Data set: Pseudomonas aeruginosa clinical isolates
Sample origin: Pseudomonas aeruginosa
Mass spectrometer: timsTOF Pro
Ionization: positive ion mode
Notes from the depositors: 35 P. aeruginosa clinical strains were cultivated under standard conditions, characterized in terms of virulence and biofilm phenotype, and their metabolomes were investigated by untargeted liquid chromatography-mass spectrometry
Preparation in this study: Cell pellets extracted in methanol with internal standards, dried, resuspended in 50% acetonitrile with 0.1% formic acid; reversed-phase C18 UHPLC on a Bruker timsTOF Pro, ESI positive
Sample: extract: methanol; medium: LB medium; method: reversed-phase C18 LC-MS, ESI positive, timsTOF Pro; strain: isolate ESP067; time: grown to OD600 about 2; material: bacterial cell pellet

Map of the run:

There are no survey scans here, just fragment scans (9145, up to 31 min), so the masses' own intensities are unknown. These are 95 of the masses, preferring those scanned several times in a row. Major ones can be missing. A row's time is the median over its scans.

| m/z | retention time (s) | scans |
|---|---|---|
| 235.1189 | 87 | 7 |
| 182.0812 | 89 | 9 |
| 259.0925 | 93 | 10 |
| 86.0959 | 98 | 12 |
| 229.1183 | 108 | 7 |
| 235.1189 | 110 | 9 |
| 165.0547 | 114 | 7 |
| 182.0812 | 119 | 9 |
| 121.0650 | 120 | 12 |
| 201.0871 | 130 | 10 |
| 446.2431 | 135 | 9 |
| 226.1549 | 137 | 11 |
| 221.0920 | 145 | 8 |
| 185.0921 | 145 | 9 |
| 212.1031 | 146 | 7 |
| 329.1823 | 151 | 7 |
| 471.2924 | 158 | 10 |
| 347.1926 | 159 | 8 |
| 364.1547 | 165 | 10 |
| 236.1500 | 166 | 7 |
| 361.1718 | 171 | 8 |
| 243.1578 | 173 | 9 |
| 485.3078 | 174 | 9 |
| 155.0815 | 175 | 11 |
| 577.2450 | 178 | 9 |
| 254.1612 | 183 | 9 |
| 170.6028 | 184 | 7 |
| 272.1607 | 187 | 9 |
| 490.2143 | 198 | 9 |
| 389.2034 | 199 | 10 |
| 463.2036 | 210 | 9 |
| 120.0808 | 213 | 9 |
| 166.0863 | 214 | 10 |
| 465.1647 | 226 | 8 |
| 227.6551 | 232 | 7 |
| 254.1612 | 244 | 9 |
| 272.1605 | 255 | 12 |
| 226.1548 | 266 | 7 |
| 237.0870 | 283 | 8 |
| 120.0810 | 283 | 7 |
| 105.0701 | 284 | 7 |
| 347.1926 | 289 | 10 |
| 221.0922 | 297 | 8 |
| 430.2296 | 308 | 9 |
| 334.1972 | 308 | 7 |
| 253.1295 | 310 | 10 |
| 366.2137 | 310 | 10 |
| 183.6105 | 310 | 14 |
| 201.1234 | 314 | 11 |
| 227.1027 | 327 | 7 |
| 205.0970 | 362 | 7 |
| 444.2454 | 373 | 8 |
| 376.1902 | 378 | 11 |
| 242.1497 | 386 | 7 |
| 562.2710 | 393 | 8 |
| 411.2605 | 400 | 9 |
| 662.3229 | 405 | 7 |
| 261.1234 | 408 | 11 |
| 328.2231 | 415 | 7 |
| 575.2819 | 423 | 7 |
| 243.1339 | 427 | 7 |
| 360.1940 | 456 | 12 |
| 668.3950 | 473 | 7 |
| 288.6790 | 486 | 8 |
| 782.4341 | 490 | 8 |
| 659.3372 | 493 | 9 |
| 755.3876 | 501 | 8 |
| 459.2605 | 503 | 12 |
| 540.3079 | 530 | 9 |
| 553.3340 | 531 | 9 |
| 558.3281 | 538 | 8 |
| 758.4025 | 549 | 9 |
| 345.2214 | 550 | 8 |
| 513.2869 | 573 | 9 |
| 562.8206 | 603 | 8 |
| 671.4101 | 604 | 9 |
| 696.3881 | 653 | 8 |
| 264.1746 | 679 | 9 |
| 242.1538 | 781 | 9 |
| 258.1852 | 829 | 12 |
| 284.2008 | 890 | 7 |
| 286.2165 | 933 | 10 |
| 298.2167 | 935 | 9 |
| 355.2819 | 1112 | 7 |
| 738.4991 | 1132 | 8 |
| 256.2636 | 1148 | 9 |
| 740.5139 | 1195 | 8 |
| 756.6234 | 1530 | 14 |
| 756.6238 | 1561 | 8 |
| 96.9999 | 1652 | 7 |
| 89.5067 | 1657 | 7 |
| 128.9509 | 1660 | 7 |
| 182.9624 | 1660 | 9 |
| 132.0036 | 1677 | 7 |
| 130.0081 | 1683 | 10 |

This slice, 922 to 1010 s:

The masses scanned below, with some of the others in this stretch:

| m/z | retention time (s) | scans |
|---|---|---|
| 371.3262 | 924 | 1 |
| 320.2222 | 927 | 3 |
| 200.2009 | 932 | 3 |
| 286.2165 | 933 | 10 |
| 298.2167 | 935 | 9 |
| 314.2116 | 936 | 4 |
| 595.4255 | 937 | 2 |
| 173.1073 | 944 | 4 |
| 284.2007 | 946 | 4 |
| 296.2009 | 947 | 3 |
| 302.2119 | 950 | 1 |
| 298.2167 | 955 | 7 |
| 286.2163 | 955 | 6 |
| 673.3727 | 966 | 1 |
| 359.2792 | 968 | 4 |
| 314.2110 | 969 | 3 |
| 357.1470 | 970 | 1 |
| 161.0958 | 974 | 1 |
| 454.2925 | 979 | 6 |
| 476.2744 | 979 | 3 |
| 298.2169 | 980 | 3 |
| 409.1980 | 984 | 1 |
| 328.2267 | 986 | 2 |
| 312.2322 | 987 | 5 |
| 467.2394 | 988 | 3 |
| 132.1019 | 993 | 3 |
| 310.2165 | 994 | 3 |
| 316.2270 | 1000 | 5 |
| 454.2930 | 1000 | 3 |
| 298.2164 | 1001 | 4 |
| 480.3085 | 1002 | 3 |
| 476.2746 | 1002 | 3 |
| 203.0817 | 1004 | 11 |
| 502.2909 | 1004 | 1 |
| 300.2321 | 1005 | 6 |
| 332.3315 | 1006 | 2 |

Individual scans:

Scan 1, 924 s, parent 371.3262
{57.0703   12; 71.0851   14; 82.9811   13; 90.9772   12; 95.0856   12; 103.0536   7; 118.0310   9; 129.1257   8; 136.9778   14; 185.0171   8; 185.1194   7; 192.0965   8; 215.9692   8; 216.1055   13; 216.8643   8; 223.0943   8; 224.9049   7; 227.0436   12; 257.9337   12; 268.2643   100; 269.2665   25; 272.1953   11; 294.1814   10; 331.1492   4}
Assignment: The ion is C21H43N2O3+.
Assigned peaks:
  268.2643 C17H34NO+
  103.0536 C8H7+
  95.0856 C7H11+
  71.0851 C5H11+
  57.0703 C4H9+

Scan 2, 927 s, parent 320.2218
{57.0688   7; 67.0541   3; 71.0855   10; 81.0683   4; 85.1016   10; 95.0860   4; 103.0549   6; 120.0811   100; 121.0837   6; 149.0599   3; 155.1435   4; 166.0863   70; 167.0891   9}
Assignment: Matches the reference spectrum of Phe-C10:0. Formula C19H29NO3, ion [M+H]+, structure CCCCCCCCCC(=O)NC(Cc1ccccc1)C(=O)O.
Assigned peaks:
  166.0863 C9H12NO2+
  155.1435 C10H19O+
  149.0599 C9H9O2+
  120.0811 C8H10N+ phenylalanine immonium
  103.0549 C8H7+
  95.0860 C7H11+
  85.1016 C6H13+
  71.0855 C5H11+
  67.0541 C5H7+

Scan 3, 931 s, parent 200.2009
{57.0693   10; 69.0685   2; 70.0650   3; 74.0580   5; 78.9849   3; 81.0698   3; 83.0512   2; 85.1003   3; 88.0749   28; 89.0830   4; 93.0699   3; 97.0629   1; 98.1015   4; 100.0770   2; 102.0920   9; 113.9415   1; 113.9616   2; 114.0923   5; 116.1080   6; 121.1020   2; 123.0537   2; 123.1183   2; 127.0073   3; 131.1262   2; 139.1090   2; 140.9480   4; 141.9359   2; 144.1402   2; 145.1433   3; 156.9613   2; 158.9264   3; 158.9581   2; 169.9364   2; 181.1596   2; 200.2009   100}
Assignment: Ion C12H26NO+, likely [M+H]+ of C12H25NO; structure open.
Possible structures for C12H25NO [M+H]+ (probability):
  Dodecanamide, CCCCCCCCCCCC(N)=O, p=0.46
  other, p=0.54
Assigned peaks:
  200.2009 precursor
  116.1080 C6H14NO+ (C6H12 lost)
  114.0923 C6H12NO+ (C6H14 lost)
  102.0920 C5H12NO+ (C7H14 lost)
  93.0699 C7H9+
  88.0749 C4H10NO+
  85.1003 C6H13+
  81.0698 C6H9+
  70.0650 C4H8N+
  57.0693 C4H9+

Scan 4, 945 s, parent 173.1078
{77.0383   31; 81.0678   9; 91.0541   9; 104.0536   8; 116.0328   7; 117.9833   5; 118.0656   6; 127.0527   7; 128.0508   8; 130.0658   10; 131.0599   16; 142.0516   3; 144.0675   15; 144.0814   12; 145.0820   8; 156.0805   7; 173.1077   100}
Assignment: The ion is C11H13N2+.
Assigned peaks:
  173.1077 precursor
  156.0805 C11H10N+ (NH3 lost)
  144.0814 C10H10N+ (CH3N lost)
  144.0675 C9H8N2+•
  131.0599 C8H7N2+ (C3H6 lost)
  130.0658 C9H8N+ (C2H5N lost)
  118.0656 C8H8N+ (C3H5N lost)
  91.0541 C7H7+ (C4H6N2 lost)
  77.0383 C6H5+ (C5H8N2 lost)

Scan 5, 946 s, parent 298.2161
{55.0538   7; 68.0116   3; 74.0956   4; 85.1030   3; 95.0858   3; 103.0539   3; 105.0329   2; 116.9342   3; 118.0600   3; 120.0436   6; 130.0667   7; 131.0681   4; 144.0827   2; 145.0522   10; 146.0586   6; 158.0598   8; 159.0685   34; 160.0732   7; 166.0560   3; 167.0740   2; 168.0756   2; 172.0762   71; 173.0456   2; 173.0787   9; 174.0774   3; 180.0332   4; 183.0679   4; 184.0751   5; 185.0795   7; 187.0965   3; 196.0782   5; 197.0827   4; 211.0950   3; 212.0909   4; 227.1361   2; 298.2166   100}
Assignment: Ion C20H28NO+, likely [M+H]+ of C20H27NO; structure open. Likely class: Quinolines and derivatives.
Possible structures for C20H27NO [M+H]+ (probability):
  2-[(Z)-undec-4-enyl]-1H-quinolin-4-one, CCCCCCC=CCCCc1cc(=O)c2ccccc2[nH]1, p=0.22
  other, p=0.78
Assigned peaks:
  298.2166 precursor
  184.0751 C12H10NO+
  172.0762 C11H10NO+
  159.0685 C10H9NO+•
  158.0598 C10H8NO+
  145.0522 C9H7NO+•
  120.0436 C7H6NO+
  95.0858 C7H11+
  74.0956 C4H12N+
  55.0538 C4H7+

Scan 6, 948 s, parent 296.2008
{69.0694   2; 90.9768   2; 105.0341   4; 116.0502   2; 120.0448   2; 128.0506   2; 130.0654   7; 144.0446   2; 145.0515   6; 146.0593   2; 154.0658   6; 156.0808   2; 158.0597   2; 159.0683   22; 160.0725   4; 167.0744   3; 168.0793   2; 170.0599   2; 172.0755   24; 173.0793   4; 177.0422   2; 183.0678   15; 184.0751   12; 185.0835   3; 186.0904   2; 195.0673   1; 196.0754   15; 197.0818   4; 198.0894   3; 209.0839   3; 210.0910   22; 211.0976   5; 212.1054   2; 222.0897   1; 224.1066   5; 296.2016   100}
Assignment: The ion is best explained as C20H26NO+.
Assigned peaks:
  296.2016 precursor
  224.1066 C15H14NO+ (C5H12 lost)
  210.0910 C14H12NO+ (C6H14 lost)
  196.0754 C13H10NO+
  185.0835 C12H11NO+•
  184.0751 C12H10NO+
  183.0678 C12H9NO+•
  172.0755 C11H10NO+
  170.0599 C11H8NO+
  159.0683 C10H9NO+•
  158.0597 C10H8NO+
  156.0808 C11H10N+
  154.0658 C11H8N+
  146.0593 C9H8NO+
  145.0515 C9H7NO+•
  144.0446 C9H6NO+
  130.0654 C9H8N+
  120.0448 C7H6NO+
  116.0502 C8H6N+
  105.0341 C7H5O+
  69.0694 C5H9+

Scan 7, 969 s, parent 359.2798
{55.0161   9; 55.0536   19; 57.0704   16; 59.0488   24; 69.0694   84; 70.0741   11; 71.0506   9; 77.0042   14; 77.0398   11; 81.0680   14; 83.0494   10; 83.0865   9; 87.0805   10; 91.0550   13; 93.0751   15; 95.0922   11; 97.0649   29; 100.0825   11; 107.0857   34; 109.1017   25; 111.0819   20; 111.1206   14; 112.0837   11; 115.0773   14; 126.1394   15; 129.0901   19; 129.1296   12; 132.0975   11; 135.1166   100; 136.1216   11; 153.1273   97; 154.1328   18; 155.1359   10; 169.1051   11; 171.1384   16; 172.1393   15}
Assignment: Ion formula probably C20H39O5+.
Assigned peaks:
  171.1384 C10H19O2+
  153.1273 C10H17O+
  135.1166 C10H15+
  129.0901 C7H13O2+
  109.1017 C8H13+
  107.0857 C8H11+
  97.0649 C6H9O+
  91.0550 C7H7+
  87.0805 C5H11O+
  83.0865 C6H11+
  83.0494 C5H7O+
  69.0694 C5H9+
  59.0488 C3H7O+
  57.0704 C4H9+
  55.0536 C4H7+

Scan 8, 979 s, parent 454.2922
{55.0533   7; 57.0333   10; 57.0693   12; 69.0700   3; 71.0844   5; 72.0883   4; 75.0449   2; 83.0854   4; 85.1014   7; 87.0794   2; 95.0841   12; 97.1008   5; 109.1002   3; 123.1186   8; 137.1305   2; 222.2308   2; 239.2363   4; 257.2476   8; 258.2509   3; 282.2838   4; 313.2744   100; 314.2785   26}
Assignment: Fragments are those of a lysophosphatidylethanolamine. Mass fits LPE 16:0, C21H44NO7P, as [M+H]+. Branching and the place of the chain on the backbone are not determined.
Assigned peaks:
  313.2744 C19H37O3+
  257.2476 C16H33O2+
  239.2363 C16H31O+
  97.1008 C7H13+
  85.1014 C6H13+
  57.0693 C4H9+
  57.0333 C3H5O+
  55.0533 C4H7+

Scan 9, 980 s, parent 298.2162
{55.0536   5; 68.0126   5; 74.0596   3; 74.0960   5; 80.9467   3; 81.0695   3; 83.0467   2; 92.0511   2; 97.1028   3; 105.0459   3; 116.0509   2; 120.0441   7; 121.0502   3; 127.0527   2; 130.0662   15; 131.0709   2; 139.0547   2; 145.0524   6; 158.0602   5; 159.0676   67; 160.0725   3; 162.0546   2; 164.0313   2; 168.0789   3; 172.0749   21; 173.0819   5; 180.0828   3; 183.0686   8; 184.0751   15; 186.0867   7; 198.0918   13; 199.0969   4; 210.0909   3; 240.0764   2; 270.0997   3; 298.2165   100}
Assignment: Ion C20H28NO+, likely [M+H]+ of C20H27NO; structure open.
Assigned peaks:
  298.2165 precursor
  198.0918 C13H12NO+
  184.0751 C12H10NO+
  172.0749 C11H10NO+
  159.0676 C10H9NO+•
  158.0602 C10H8NO+
  130.0662 C9H8N+
  120.0441 C7H6NO+
  81.0695 C6H9+
  74.0960 C4H12N+
  68.0126 C3H2NO+
  55.0536 C4H7+

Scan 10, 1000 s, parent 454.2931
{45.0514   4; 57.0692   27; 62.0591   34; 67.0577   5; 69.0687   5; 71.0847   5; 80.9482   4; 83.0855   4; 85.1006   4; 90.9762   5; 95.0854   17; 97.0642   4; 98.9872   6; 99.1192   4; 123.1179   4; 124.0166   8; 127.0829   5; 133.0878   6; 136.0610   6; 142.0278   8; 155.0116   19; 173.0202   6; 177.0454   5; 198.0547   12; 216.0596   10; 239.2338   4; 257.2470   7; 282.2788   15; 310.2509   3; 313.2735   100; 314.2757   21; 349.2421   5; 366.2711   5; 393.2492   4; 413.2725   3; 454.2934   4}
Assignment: [M+H]+ of LPE 16:0, C21H44NO7P (rule-based lipid annotation). Branching and the place of the chain on the backbone are not determined.
Assigned peaks:
  454.2934 precursor
  313.2735 C19H37O3+
  282.2788 C18H36NO+
  257.2470 C16H33O2+
  173.0202 C3H10O6P+
  136.0610 C4H10NO4+
  124.0166 C2H7NO3P+
  97.0642 C6H9O+
  95.0854 C7H11+
  71.0847 C5H11+
  57.0692 C4H9+

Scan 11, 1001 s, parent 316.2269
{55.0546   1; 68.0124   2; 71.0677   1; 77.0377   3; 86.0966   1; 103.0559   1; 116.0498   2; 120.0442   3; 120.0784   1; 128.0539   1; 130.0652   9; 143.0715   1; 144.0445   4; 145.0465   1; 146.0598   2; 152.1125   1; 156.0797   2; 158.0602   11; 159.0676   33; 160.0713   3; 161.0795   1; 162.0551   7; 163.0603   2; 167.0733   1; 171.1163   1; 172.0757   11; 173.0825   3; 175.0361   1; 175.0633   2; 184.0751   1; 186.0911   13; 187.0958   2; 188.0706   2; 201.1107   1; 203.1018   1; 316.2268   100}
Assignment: Ion C20H30NO2+, likely [M+H]+ of C20H29NO2; structure open. Likely class: Quinolines and derivatives.
Possible structures for C20H29NO2 [M+H]+ (probability):
  CCCCCCCCCCCc1cc(O)c2ccccc2[n+]1[O-] (in silico), p=0.13
  other, p=0.87
Assigned peaks:
  316.2268 precursor
  188.0706 C11H10NO2+
  186.0911 C12H12NO+
  172.0757 C11H10NO+
  162.0551 C9H8NO2+
  159.0676 C10H9NO+•
  158.0602 C10H8NO+
  146.0598 C9H8NO+
  144.0445 C9H6NO+
  130.0652 C9H8N+
  120.0442 C7H6NO+
  116.0498 C8H6N+
  77.0377 C6H5+
  68.0124 C3H2NO+

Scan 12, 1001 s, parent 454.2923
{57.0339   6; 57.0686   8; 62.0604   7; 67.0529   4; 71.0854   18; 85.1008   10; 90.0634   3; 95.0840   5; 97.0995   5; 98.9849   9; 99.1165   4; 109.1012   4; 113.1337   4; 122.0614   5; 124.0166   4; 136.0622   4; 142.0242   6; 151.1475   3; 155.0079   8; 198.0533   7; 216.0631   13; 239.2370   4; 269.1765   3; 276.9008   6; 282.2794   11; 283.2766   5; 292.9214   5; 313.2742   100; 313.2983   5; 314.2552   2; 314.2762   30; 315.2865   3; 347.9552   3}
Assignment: Lipid: LPE 16:0 (C21H44NO7P, [M+H]+).
Assigned peaks:
  313.2742 C19H37O3+
  282.2794 C18H36NO+
  239.2370 C16H31O+
  216.0631 C5H15NO6P+
  198.0533 C5H13NO5P+
  109.1012 C8H13+
  99.1165 C7H15+
  98.9849 H4O4P+
  85.1008 C6H13+
  71.0854 C5H11+
  62.0604 C2H8NO+
  57.0339 C3H5O+

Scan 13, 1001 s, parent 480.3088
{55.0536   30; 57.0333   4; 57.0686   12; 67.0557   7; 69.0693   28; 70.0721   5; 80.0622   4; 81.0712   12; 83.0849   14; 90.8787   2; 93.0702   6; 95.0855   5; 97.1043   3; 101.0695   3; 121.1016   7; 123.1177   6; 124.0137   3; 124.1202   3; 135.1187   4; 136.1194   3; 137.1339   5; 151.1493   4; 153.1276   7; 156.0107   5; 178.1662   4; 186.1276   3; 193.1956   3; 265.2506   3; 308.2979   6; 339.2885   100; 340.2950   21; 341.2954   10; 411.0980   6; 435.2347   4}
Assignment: Lipid: LPE 18:1 (C23H46NO7P, [M+H]+).
Assigned peaks:
  339.2885 C21H39O3+
  153.1276 C10H17O+
  123.1177 C9H15+
  121.1016 C9H13+
  95.0855 C7H11+
  93.0702 C7H9+
  83.0849 C6H11+
  69.0693 C5H9+
  55.0536 C4H7+

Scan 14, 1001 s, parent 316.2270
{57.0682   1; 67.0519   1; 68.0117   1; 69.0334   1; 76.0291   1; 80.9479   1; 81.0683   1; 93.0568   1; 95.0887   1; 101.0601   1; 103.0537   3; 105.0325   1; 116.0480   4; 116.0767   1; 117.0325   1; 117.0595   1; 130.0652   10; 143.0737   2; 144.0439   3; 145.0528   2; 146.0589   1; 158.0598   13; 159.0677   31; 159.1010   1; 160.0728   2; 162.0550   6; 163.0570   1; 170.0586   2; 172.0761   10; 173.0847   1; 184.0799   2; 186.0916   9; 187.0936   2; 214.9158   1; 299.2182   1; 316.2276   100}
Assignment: Ion C20H30NO2+, likely [M+H]+ of C20H29NO2; structure open.
Possible structures for C20H29NO2 [M+H]+ (probability):
  1-hydroxy-2-undecylquinolin-4-one, CCCCCCCCCCCc1cc(=O)c2ccccc2n1O, p=0.46
  other, p=0.54
Assigned peaks:
  316.2276 precursor
  186.0916 C12H12NO+
  172.0761 C11H10NO+
  162.0550 C9H8NO2+
  159.0677 C10H9NO+•
  158.0598 C10H8NO+
  144.0439 C9H6NO+
  130.0652 C9H8N+
  103.0537 C8H7+

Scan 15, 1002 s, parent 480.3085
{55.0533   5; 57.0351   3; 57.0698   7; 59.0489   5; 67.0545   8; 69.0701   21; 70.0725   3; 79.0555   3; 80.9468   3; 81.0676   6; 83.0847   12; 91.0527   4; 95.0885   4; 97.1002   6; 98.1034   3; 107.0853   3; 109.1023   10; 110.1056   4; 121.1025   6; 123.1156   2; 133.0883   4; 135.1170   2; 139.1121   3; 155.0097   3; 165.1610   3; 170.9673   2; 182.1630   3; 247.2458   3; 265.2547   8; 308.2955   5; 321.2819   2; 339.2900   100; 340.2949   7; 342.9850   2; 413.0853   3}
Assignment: lysophosphatidylethanolamine; LPE 18:1; C23H46NO7P; [M+H]+. The chain is known only by its carbons and double bonds.
Assigned peaks:
  339.2900 C21H39O3+
  308.2955 C20H38NO+
  83.0847 C6H11+
  69.0701 C5H9+
  67.0545 C5H7+
  59.0489 C3H7O+
  57.0698 C4H9+
  55.0533 C4H7+

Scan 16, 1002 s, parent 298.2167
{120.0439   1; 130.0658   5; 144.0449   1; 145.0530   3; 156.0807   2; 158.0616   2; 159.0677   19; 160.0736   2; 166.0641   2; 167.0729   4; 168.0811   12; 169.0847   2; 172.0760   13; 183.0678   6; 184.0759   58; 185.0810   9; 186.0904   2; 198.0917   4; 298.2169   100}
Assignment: Level 4: C20H27NO | [M+H]+.
Assigned peaks:
  298.2169 precursor
  198.0917 C13H12NO+
  184.0759 C12H10NO+
  172.0760 C11H10NO+
  168.0811 C12H10N+
  159.0677 C10H9NO+•
  130.0658 C9H8N+

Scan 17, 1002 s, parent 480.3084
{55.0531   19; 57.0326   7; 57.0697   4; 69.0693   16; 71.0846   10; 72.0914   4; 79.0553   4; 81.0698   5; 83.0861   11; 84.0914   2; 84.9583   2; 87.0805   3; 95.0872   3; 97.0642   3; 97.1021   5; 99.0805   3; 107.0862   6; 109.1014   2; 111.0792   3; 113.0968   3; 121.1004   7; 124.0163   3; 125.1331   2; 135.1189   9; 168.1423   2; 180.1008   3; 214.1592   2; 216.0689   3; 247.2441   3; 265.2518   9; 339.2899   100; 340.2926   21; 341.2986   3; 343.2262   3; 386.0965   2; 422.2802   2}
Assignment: [M+H]+ of LPE 18:1, C23H46NO7P (rule-based lipid annotation).
Assigned peaks:
  339.2899 C21H39O3+
  265.2518 C18H33O+
  121.1004 C9H13+
  107.0862 C8H11+
  97.1021 C7H13+
  83.0861 C6H11+
  81.0698 C6H9+
  71.0846 C5H11+
  69.0693 C5H9+
  57.0697 C4H9+
  57.0326 C3H5O+

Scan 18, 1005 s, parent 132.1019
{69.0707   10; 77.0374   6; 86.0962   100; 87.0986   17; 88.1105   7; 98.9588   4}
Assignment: Ion C6H14NO2+, likely [M+H]+ of C6H13NO2; structure open. Likely class: Carboxylic acids and derivatives.
Possible structures for C6H13NO2 [M+H]+ (probability):
  Leucine, CC(C)CC(N)C(=O)O, p=0.30
  Isoleucine, CCC(C)C(N)C(=O)O, p=0.05
  other, p=0.65
Assigned peaks:
  86.0962 C5H12N+ (CH2O2 lost)
  69.0707 C5H9+ (CH5NO2 lost)

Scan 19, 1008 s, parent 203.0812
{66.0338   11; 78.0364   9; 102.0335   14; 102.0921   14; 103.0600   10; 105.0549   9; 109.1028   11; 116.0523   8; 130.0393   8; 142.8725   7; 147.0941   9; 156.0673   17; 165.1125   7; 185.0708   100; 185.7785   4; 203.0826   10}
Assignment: Ion C11H11N2O2+, likely [M+H]+ of C11H10N2O2; structure open.
Possible structures for C11H10N2O2 [M+H]+ (probability):
  Vasicinone, O=c1c2ccccc2nc2n1CCC2O, p=0.43
  other, p=0.57
Assigned peaks:
  203.0826 precursor
  185.0708 C11H9N2O+ (H2O lost)
  156.0673 C10H8N2+•
  102.0335 C7H4N+
  66.0338 C4H4N+

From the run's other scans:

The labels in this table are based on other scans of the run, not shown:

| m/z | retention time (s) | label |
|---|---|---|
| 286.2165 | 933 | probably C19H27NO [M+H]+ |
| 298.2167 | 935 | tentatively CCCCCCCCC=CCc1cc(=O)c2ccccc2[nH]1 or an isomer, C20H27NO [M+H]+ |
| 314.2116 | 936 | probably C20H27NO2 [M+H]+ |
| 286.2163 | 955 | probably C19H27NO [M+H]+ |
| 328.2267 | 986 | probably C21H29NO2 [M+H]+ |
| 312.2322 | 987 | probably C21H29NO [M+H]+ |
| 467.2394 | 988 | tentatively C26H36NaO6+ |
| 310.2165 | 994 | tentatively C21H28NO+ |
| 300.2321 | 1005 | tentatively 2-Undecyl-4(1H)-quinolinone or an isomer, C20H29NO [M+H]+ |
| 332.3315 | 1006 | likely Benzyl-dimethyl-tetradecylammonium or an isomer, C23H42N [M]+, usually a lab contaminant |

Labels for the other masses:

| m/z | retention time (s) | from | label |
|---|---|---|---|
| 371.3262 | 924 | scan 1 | C21H43N2O3+ |
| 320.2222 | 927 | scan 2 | putatively Phe-C10:0, C19H29NO3 [M+H]+ |
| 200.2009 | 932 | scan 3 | probably C12H25NO [M+H]+ |
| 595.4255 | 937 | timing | probably [2M+H]+ of the molecule that gives 298.2167 (tentatively CCCCCCCCC=CCc1cc(=O)c2ccccc2[nH]1 or an isomer) |
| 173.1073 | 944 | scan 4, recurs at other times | C11H13N2+ (perhaps background, or a peak's tail) |
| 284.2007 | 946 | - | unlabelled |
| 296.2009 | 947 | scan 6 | C20H26NO+ |
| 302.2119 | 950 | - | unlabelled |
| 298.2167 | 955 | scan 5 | probably C20H27NO [M+H]+ |
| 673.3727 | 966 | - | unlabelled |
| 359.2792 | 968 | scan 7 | tentatively C20H39O5+ |
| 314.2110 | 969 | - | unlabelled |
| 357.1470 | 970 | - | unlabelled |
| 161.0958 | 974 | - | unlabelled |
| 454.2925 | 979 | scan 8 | LPE 16:0, C21H44NO7P [M+H]+ |
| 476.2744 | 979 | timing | probably [M+Na]+ of the molecule that gives 454.2925 (LPE 16:0) |
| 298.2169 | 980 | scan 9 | probably C20H27NO [M+H]+ |
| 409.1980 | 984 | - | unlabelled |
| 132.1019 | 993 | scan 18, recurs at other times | probably C6H13NO2 [M+H]+ (perhaps background, or a peak's tail) |
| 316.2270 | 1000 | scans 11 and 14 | probably C20H29NO2 [M+H]+ |
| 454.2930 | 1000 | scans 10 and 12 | LPE 16:0, C21H44NO7P [M+H]+ |
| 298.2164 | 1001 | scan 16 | probably C20H27NO [M+H]+ |
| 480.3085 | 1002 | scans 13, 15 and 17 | LPE 18:1, C23H46NO7P [M+H]+ |
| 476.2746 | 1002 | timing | probably [M+Na]+ of the molecule that gives 454.2930 (LPE 16:0) |
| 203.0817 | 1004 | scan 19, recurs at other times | probably C11H10N2O2 [M+H]+ (perhaps background, or a peak's tail) |
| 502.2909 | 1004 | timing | probably [M+Na]+ of the molecule that gives 480.3085 (LPE 18:1) |

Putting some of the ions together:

- At 935 s, 2 masses probably come from one molecule, tentatively CCCCCCCCC=CCc1cc(=O)c2ccccc2[nH]1 or an isomer (C20H27NO): 298.2167 [M+H]+ and 595.4255 [2M+H]+.
- At 979 s, 2 masses probably come from one molecule, LPE 16:0 (C21H44NO7P): 454.2925 [M+H]+ and 476.2744 [M+Na]+.
- At 1000 s, 2 masses probably come from one molecule, LPE 16:0 (C21H44NO7P): 454.2930 [M+H]+ and 476.2746 [M+Na]+.
- At 1002 s, 2 masses probably come from one molecule, LPE 18:1 (C23H46NO7P): 480.3085 [M+H]+ and 502.2909 [M+Na]+.